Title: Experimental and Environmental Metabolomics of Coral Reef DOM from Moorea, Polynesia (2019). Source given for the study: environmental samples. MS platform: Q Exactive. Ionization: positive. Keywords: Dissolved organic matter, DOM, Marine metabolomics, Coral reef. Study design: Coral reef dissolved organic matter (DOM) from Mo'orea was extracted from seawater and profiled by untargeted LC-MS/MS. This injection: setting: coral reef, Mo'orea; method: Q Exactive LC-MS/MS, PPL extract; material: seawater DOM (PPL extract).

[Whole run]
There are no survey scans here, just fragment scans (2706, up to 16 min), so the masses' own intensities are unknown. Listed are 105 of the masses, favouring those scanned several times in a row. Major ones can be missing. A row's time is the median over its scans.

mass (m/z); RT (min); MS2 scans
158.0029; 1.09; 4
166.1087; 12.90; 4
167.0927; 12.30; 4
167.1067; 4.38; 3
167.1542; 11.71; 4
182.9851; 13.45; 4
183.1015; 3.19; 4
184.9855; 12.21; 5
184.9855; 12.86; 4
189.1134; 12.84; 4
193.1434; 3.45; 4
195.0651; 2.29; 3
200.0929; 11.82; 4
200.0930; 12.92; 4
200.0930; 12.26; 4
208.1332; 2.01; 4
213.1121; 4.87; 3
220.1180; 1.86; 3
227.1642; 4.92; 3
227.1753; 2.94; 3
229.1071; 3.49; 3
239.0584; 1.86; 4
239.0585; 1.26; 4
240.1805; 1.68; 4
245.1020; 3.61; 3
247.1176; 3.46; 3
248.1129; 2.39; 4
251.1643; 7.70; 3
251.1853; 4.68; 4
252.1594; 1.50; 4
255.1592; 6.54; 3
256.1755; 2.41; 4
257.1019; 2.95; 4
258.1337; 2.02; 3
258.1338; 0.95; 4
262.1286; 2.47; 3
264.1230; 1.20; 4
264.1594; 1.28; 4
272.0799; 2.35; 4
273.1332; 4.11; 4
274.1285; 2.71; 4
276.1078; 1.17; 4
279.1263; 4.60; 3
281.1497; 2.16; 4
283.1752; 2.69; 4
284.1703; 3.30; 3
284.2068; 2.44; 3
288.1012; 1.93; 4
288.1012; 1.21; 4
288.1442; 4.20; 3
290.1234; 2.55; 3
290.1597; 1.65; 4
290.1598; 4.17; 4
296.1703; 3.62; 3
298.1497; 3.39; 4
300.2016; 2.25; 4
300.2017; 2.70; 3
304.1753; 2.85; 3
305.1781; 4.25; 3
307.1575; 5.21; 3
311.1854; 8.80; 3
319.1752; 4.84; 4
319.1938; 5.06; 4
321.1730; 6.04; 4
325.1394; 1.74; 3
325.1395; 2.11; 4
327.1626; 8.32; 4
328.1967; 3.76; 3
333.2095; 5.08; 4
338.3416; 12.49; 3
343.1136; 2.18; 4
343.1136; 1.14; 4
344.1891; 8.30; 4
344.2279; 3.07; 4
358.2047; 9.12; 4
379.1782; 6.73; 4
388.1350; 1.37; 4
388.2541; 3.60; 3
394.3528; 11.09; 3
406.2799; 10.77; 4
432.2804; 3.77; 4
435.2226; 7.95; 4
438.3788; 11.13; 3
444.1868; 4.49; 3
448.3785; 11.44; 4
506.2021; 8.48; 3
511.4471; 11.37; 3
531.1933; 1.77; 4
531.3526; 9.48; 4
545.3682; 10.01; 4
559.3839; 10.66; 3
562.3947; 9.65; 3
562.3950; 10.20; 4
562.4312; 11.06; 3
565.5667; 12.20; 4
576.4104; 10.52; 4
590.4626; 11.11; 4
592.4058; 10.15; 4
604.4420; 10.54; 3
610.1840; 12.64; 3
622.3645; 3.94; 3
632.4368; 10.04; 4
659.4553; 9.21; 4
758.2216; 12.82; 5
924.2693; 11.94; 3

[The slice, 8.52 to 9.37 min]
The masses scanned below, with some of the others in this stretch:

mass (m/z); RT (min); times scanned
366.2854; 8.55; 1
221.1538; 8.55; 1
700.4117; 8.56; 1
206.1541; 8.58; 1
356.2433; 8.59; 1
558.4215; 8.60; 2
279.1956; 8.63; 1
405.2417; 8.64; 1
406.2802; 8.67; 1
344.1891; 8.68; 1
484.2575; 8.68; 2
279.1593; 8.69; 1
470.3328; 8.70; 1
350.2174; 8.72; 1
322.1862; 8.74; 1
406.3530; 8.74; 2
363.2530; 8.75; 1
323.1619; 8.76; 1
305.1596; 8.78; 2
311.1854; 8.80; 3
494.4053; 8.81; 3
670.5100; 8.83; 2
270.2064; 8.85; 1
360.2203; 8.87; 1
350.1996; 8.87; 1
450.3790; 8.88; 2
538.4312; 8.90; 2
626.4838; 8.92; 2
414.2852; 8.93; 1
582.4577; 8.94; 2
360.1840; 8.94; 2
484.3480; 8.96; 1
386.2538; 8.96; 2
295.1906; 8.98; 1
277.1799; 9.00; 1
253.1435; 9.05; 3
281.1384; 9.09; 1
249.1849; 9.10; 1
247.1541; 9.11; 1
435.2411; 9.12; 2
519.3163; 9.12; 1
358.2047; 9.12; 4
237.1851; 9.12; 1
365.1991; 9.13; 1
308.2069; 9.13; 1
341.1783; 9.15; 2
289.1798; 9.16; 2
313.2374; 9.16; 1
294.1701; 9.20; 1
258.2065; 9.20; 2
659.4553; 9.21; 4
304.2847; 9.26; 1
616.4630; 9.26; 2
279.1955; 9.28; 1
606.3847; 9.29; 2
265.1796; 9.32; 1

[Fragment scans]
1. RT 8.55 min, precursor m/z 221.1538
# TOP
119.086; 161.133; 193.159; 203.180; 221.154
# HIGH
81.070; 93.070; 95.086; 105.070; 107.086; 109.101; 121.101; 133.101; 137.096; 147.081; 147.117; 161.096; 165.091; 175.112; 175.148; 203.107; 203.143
The ion is C14H21O2+.
Assigned peaks:
- 81.070 C6H9+
- 93.070 C7H9+
- 95.086 C7H11+
- 105.070 C8H9+
- 107.086 C8H11+
- 109.101 C8H13+
- 119.086 C9H11+
- 133.101 C10H13+ (loss of C4H8O2)
- 137.096 C9H13O+ (loss of C5H8O)
- 147.081 C10H11O+ (loss of C4H10O)
- 147.117 C11H15+ (loss of C3H6O2)
- 161.096 C11H13O+ (loss of C3H8O)
- 161.133 C12H17+ (loss of C2H4O2)
- 165.091 C10H13O2+ (loss of C4H8)
- 175.112 C12H15O+ (loss of C2H6O)
- 175.148 C13H19+ (loss of CH2O2)
- 193.159 C13H21O+ (loss of CO)
- 203.143 C14H19O+ (loss of H2O)
- 221.154 C14H21O2+ (precursor)

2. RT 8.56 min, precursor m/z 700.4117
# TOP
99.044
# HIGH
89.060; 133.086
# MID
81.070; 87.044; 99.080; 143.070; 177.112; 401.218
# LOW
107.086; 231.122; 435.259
Likely formula C32H58O15 ([M+NH4]+, ion C32H62NO15+).
Assigned peaks:
- 81.070 C6H9+
- 87.044 C4H7O2+
- 89.060 C4H9O2+
- 99.044 C5H7O2+
- 99.080 C6H11O+
- 133.086 C6H13O3+
- 143.070 C7H11O3+
- 177.112 C8H17O4+

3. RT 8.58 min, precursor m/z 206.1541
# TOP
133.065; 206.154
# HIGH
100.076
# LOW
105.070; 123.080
Likely formula C13H19NO ([M+H]+, ion C13H20NO+). Likely class: Benzene and substituted derivatives.
Assigned peaks:
- 100.076 C5H10NO+
- 105.070 C8H9+
- 133.065 C9H9O+ (loss of C4H11N)
- 206.154 C13H20NO+ (precursor)

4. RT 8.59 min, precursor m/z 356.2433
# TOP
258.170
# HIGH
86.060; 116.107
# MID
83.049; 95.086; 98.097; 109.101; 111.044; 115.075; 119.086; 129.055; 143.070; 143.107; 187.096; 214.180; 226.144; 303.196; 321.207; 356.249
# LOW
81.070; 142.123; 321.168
The ion is C19H34NO5+.
Assigned peaks:
- 83.049 C5H7O+
- 95.086 C7H11+
- 109.101 C8H13+
- 111.044 C6H7O2+
- 115.075 C6H11O2+
- 119.086 C9H11+
- 129.055 C6H9O3+
- 143.070 C7H11O3+
- 143.107 C8H15O2+
- 187.096 C9H15O4+
- 214.180 C12H24NO2+
- 226.144 C12H20NO3+
- 258.170 C13H24NO4+ (loss of C6H10O)
- 303.196 C19H27O3+ (loss of 2 H2O + NH3)
- 321.207 C19H29O4+ (loss of H2O + NH3)

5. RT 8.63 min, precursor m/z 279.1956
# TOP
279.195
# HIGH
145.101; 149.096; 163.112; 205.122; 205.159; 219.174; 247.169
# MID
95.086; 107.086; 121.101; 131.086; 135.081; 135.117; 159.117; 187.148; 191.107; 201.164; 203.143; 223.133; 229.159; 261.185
The ion is C17H27O3+.
Assigned peaks:
- 95.086 C7H11+
- 107.086 C8H11+
- 131.086 C10H11+
- 135.081 C9H11O+
- 135.117 C10H15+
- 145.101 C11H13+
- 149.096 C10H13O+
- 159.117 C12H15+
- 163.112 C11H15O+
- 187.148 C14H19+ (loss of C3H8O3)
- 191.107 C12H15O2+ (loss of C5H12O)
- 201.164 C15H21+ (loss of C2H6O3)
- 203.143 C14H19O+ (loss of C3H8O2)
- 205.122 C13H17O2+ (loss of C4H10O)
- 205.159 C14H21O+ (loss of C3H6O2)
- 219.174 C15H23O+ (loss of C2H4O2)
- 223.133 C13H19O3+ (loss of C4H8)
- 229.159 C16H21O+
- 247.169 C16H23O2+ (loss of CH4O)
- 261.185 C17H25O2+ (loss of H2O)
- 279.195 C17H27O3+ (precursor)

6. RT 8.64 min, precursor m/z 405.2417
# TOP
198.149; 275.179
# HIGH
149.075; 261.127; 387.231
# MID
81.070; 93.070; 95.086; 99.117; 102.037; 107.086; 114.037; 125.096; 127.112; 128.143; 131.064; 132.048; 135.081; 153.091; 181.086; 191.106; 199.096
Likely formula C19H36N2O5S ([M+H]+, ion C19H37N2O5S+).
Ranked candidates for C19H36N2O5S [M+H]+:
- CCCC(CCC)C(=O)SCCNC(=O)CCNC(=O)C(O)C(C)(C)CO (in silico): 0.05
- CCCCCCCC(=O)N(CCC(=O)NCCS)C(=O)C(O)C(C)(C)CO: 0.04
- CCCCCCCC(=O)SCCNC(=O)CCNC(=O)C(O)C(C)(C)CO (in silico): 0.03
- something else: 0.88
Assigned peaks:
- 81.070 C6H9+
- 93.070 C7H9+
- 95.086 C7H11+
- 99.117 C7H15+
- 102.037 C4H8NS+
- 107.086 C8H11+
- 114.037 C5H8NS+
- 125.096 C8H13O+
- 127.112 C8H15O+
- 128.143 C8H18N+
- 131.064 C5H11N2S+
- 132.048 C5H10NOS+
- 135.081 C9H11O+
- 149.075 C5H13N2OS+
- 153.091 C9H13O2+
- 181.086 C10H13O3+
- 191.106 C12H15O2+
- 198.149 C11H20NO2+
- 199.096 C10H15O4+
- 261.127 C11H21N2O3S+
- 275.179 C13H27N2O2S+
- 387.231 C19H35N2O4S+ (loss of H2O)

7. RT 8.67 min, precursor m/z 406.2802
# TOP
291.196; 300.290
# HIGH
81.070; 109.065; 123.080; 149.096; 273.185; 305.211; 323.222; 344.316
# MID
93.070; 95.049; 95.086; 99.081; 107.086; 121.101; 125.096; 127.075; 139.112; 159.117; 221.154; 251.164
The ion is C20H40NO7+.
Assigned peaks:
- 81.070 C6H9+
- 93.070 C7H9+
- 95.049 C6H7O+
- 95.086 C7H11+
- 99.081 C6H11O+
- 107.086 C8H11+
- 109.065 C7H9O+
- 123.080 C8H11O+
- 125.096 C8H13O+
- 127.075 C7H11O2+
- 139.112 C9H15O+
- 149.096 C10H13O+
- 159.117 C12H15+
- 221.154 C14H21O2+
- 273.185 C18H25O2+
- 291.196 C18H27O3+
- 300.290 C18H38NO2+
- 305.211 C19H29O3+
- 323.222 C19H31O4+

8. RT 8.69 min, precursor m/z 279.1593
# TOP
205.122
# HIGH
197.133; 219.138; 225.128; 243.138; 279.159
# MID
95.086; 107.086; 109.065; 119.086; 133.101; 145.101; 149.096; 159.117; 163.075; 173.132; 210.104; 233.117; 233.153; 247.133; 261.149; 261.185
Likely formula C16H22O4 ([M+H]+, ion C16H23O4+).
Assigned peaks:
- 95.086 C7H11+
- 107.086 C8H11+
- 109.065 C7H9O+
- 119.086 C9H11+
- 133.101 C10H13+
- 145.101 C11H13+
- 149.096 C10H13O+
- 159.117 C12H15+
- 163.075 C10H11O2+
- 173.132 C13H17+
- 197.133 C15H17+
- 205.122 C13H17O2+ (loss of C3H6O2)
- 219.138 C14H19O2+ (loss of C2H4O2)
- 225.128 C16H17O+ (loss of 3 H2O)
- 233.117 C14H17O3+ (loss of C2H6O)
- 233.153 C15H21O2+ (loss of CH2O2)
- 243.138 C16H19O2+ (loss of 2 H2O)
- 247.133 C15H19O3+ (loss of CH4O)
- 261.149 C16H21O3+ (loss of H2O)
- 279.159 C16H23O4+ (precursor)

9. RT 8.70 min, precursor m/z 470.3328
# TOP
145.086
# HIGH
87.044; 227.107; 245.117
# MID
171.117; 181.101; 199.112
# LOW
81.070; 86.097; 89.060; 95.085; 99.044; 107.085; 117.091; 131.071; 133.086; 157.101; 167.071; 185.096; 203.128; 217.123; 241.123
Tentative composition C22H48NO9+.
Assigned peaks:
- 87.044 C4H7O2+
- 145.086 C7H13O3+
- 171.117 C13H15+
- 181.101 C14H13+
- 199.112 C14H15O+
- 227.107 C15H15O2+
- 245.117 C15H17O3+

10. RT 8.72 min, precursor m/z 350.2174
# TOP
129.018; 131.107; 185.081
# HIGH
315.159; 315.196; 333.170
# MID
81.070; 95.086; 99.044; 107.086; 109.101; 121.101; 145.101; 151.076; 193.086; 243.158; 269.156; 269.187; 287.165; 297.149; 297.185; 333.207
Likely formula C16H28O7 ([M+NH4]+, ion C16H32NO7+).
Assigned peaks:
- 81.070 C6H9+
- 95.086 C7H11+
- 99.044 C5H7O2+
- 107.086 C8H11+
- 109.101 C8H13+
- 129.018 C5H5O4+
- 131.107 C7H15O2+
- 145.101 C11H13+
- 151.076 C9H11O2+
- 185.081 C9H13O4+
- 243.158 C13H23O4+

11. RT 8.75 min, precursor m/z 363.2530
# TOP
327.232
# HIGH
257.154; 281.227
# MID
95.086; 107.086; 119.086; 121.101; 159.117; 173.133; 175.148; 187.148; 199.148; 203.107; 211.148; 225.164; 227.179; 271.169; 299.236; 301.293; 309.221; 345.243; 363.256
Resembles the [M+H-H2O]+ spectrum of aphidicolin (CC1(CO)C(O)CCC2(C)C1CCC1CC3CC12CCC3(O)CO, m/z 321.2424); the precursor differs by +C2H2O. 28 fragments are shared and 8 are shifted. Ion formula C22H35O4+. The link is tentative.
Assigned peaks:
- 95.086 C7H11+
- 107.086 C8H11+
- 119.086 C9H11+
- 159.117 C12H15+
- 173.133 C13H17+
- 175.148 C13H19+
- 187.148 C14H19+
- 199.148 C15H19+
- 227.179 C17H23+
- 299.236 C21H31O+ (loss of CH2O2 + H2O)
- 309.221 C22H29O+ (loss of 3 H2O)
- 327.232 C22H31O2+ (loss of 2 H2O)
- 345.243 C22H33O3+ (loss of H2O)
- 363.256 C22H35O4+ (precursor)

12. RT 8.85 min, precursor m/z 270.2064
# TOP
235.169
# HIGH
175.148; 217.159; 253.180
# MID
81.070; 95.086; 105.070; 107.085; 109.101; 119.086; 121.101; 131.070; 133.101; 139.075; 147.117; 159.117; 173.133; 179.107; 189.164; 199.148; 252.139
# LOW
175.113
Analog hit: Oxandrolone | CC12COC(=O)CC1CCC1C2CCC2(C)C1CCC2(C)O | [M+NH4]+ | delta -54.0470 | -C4H6. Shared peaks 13, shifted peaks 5. Ion C15H28NO3+, neutral C15H24O3. Treat the relationship as a lead only.
Assigned peaks:
- 81.070 C6H9+
- 95.086 C7H11+
- 105.070 C8H9+
- 107.085 C8H11+
- 109.101 C8H13+
- 119.086 C9H11+
- 133.101 C10H13+
- 139.075 C8H11O2+
- 159.117 C12H15+
- 175.148 C13H19+
- 199.148 C15H19+
- 217.159 C15H21O+ (loss of 2 H2O + NH3)
- 235.169 C15H23O2+ (loss of H2O + NH3)
- 253.180 C15H25O3+ (loss of NH3)

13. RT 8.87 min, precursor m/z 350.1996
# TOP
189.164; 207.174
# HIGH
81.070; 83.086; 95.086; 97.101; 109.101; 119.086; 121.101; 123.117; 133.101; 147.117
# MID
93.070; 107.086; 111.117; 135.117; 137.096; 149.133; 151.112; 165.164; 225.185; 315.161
Tentative formulas, best first: C16H32NO5S+ 0.68; C19H29ClN3O+ 0.27. If C16H32NO5S+: assigned ions: 225.185 C14H25O2+, 207.174 C14H23O+, 189.164 C14H21+, 165.164 C12H21+, 151.112 C10H15O+, 149.133 C11H17+, 147.117 C11H15+, 137.096 C9H13O+, 135.117 C10H15+, 133.101 C10H13+, 123.117 C9H15+, 119.086 C9H11+, 111.117 C8H15+, 109.101 C8H13+, 107.086 C8H11+, 97.101 C7H13+, 95.086 C7H11+, 93.070 C7H9+, 83.086 C6H11+, 81.070 C6H9+.

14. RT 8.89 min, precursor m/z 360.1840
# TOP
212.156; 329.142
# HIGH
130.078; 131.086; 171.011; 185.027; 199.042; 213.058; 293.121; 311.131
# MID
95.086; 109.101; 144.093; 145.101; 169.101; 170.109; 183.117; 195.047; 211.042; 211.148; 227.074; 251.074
Likely formula C17H26O5S ([M+NH4]+, ion C17H30NO5S+).
Assigned peaks:
- 95.086 C7H11+
- 109.101 C8H13+
- 130.078 C10H10+•
- 131.086 C10H11+
- 144.093 C11H12+•
- 145.101 C11H13+
- 169.101 C13H13+
- 170.109 C13H14+•
- 171.011 C7H7O3S+
- 183.117 C14H15+
- 185.027 C8H9O3S+
- 195.047 C10H11O2S+
- 199.042 C9H11O3S+
- 211.148 C16H19+
- 212.156 C16H20+•
- 213.058 C10H13O3S+
- 227.074 C11H15O3S+
- 293.121 C16H21O3S+
- 311.131 C16H23O4S+
- 329.142 C16H25O5S+ (loss of CH5N)

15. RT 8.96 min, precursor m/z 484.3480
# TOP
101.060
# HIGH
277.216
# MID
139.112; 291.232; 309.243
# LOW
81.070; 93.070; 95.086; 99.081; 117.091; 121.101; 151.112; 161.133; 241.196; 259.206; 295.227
Likely formula C23H46O9 ([M+NH4]+, ion C23H50NO9+). A better scan would help confirm this.
Assigned peaks:
- 101.060 C5H9O2+
- 139.112 C9H15O+

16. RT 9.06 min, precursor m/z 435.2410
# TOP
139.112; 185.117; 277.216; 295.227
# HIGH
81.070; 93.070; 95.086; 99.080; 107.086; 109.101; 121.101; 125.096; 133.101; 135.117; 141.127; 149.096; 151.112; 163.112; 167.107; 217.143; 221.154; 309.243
Low-mass fragments fit 167.107 C10H15O2+, 163.112 C11H15O+, 151.112 C10H15O+, 149.096 C10H13O+, 141.127 C9H17O+, 139.112 C9H15O+, 135.117 C10H15+, 133.101 C10H13+, 125.096 C8H13O+, 109.101 C8H13+, 107.086 C8H11+, 99.080 C6H11O+, 95.086 C7H11+, 93.070 C7H9+, 81.070 C6H9+. Tentative formulas, best first: C21H39O7S+ 0.21.

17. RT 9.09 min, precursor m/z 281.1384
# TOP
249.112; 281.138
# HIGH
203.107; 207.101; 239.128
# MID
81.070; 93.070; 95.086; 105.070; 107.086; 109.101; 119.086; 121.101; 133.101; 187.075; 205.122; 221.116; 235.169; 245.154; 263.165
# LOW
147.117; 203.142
Likely formula C15H20O5 ([M+H]+, ion C15H21O5+).
Assigned peaks:
- 81.070 C6H9+
- 93.070 C7H9+
- 95.086 C7H11+
- 105.070 C8H9+
- 107.086 C8H11+
- 109.101 C8H13+
- 119.086 C9H11+
- 133.101 C10H13+
- 187.075 C12H11O2+
- 203.107 C13H15O2+ (loss of C2H6O3)
- 205.122 C13H17O2+ (loss of C2H4O3)
- 207.101 C12H15O3+ (loss of C3H6O2)
- 239.128 C13H19O4+ (loss of C2H2O)
- 249.112 C14H17O4+ (loss of CH4O)
- 281.138 C15H21O5+ (precursor)

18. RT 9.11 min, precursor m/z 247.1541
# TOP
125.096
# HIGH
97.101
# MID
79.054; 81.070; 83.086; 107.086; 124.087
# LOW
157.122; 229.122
Tentatively 9-(3-hydroxypropoxy)-9-oxononanoic acid, O=C(O)CCCCCCCC(=O)OCCCO (C12H22O5, [M+H]+).
Ranked candidates for C12H22O5 [M+H]+:
- 9-(3-hydroxypropoxy)-9-oxononanoic acid, O=C(O)CCCCCCCC(=O)OCCCO: 0.62
- 9-(2-hydroxypropoxy)-9-oxononanoic acid, CC(O)COC(=O)CCCCCCCC(=O)O: 0.07
- something else: 0.31
Assigned peaks:
- 79.054 C6H7+
- 81.070 C6H9+
- 83.086 C6H11+
- 97.101 C7H13+
- 107.086 C8H11+
- 125.096 C8H13O+

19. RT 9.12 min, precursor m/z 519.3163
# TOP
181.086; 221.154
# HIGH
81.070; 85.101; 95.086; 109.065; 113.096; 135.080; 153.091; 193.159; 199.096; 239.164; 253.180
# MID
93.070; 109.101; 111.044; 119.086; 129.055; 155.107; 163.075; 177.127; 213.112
Tentative composition C26H47O10+.
Assigned peaks:
- 81.070 C6H9+
- 85.101 C6H13+
- 93.070 C7H9+
- 95.086 C7H11+
- 109.065 C7H9O+
- 109.101 C8H13+
- 111.044 C6H7O2+
- 113.096 C7H13O+
- 119.086 C9H11+
- 129.055 C6H9O3+
- 135.080 C9H11O+
- 153.091 C9H13O2+
- 155.107 C9H15O2+
- 163.075 C10H11O2+
- 177.127 C12H17O+
- 181.086 C10H13O3+
- 193.159 C13H21O+
- 199.096 C10H15O4+
- 213.112 C11H17O4+
- 221.154 C14H21O2+
- 239.164 C14H23O3+
- 253.180 C15H25O3+

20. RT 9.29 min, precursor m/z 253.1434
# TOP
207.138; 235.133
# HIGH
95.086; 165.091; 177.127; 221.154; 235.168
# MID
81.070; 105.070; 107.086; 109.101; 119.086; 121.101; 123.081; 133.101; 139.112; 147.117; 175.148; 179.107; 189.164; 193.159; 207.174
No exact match. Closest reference: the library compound, CC(C(=O)O)=C1CCC2(C)CCC(=O)C(C)C2C1=O ([M+H]+ 265.1434), shifted by -12.0000 (-C). (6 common, 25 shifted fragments) Formula C14H20O4, [M+H]+. The scaffold is a hypothesis.
Assigned peaks:
- 81.070 C6H9+
- 95.086 C7H11+
- 105.070 C8H9+
- 107.086 C8H11+
- 109.101 C8H13+
- 119.086 C9H11+
- 123.081 C8H11O+
- 133.101 C10H13+
- 147.117 C11H15+
- 165.091 C10H13O2+ (loss of C4H8O2)
- 177.127 C12H17O+ (loss of C2H4O3)
- 179.107 C11H15O2+ (loss of C3H6O2)
- 207.138 C13H19O2+ (loss of CH2O2)
- 235.133 C14H19O3+ (loss of H2O)

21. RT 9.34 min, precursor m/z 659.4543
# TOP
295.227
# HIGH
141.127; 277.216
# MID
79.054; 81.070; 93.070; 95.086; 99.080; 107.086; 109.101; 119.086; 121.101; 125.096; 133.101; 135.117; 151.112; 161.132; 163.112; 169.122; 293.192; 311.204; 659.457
Low-mass fragments fit 169.122 C10H17O2+, 163.112 C11H15O+, 161.132 C12H17+, 151.112 C10H15O+, 141.127 C9H17O+, 135.117 C10H15+, 133.101 C10H13+, 125.096 C8H13O+, 119.086 C9H11+, 109.101 C8H13+, 107.086 C8H11+, 99.080 C6H11O+, 95.086 C7H11+, 93.070 C7H9+, 81.070 C6H9+, 79.054 C6H7+. Tentative formulas, best first: C36H67O8S+ 0.09.

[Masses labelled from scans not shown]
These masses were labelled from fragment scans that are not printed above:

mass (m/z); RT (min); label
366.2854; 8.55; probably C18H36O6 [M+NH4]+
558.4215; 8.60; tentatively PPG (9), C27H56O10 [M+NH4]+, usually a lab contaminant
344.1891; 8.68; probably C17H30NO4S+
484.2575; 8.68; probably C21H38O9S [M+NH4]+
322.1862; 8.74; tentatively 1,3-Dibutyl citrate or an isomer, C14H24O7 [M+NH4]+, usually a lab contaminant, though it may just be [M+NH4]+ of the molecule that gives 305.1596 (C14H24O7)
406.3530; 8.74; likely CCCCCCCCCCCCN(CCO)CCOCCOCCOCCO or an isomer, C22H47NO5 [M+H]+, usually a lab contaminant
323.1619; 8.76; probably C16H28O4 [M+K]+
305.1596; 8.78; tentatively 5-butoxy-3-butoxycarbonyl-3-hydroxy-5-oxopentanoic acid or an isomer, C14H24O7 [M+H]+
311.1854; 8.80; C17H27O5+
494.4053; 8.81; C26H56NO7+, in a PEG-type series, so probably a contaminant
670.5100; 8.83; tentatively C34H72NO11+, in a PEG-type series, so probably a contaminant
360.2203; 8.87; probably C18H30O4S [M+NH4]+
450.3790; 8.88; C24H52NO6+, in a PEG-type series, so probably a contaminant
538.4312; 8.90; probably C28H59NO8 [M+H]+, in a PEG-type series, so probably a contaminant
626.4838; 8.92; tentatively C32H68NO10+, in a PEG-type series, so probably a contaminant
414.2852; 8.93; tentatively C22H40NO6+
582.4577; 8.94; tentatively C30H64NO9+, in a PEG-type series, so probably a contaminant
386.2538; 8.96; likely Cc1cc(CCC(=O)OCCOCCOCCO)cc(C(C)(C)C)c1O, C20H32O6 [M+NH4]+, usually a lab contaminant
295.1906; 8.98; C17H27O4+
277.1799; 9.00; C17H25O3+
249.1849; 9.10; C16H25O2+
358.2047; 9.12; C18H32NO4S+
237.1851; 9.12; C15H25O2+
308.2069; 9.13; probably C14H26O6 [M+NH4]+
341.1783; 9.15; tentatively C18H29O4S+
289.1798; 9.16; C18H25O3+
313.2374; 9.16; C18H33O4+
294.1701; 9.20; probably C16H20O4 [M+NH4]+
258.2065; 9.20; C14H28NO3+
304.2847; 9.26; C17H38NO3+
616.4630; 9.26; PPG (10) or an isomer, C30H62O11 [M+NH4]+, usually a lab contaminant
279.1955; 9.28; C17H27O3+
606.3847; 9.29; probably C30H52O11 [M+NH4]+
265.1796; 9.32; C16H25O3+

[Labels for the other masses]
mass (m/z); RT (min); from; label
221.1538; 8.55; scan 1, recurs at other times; C14H21O2+ (perhaps background, or a peak's tail)
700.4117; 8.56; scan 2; probably C32H58O15 [M+NH4]+
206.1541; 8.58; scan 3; probably C13H19NO [M+H]+
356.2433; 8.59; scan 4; C19H34NO5+
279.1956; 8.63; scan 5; C17H27O3+
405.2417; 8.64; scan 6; probably C19H36N2O5S [M+H]+
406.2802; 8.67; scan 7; C20H40NO7+
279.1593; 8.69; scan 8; probably C16H22O4 [M+H]+
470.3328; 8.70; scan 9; tentatively C22H48NO9+
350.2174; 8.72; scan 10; probably C16H28O7 [M+NH4]+
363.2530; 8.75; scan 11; C22H35O4+
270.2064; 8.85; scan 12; probably C15H24O3 [M+NH4]+
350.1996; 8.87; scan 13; unassigned
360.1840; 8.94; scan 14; probably C17H26O5S [M+NH4]+
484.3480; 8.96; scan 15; probably C23H46O9 [M+NH4]+
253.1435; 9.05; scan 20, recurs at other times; probably C14H20O4 [M+H]+ (perhaps background, or a peak's tail)
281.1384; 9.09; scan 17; probably C15H20O5 [M+H]+
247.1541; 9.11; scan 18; tentatively 9-(3-hydroxypropoxy)-9-oxononanoic acid, C12H22O5 [M+H]+, usually a lab contaminant
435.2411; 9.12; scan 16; unassigned
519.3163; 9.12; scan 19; tentatively C26H47O10+
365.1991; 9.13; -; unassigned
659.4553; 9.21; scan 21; unassigned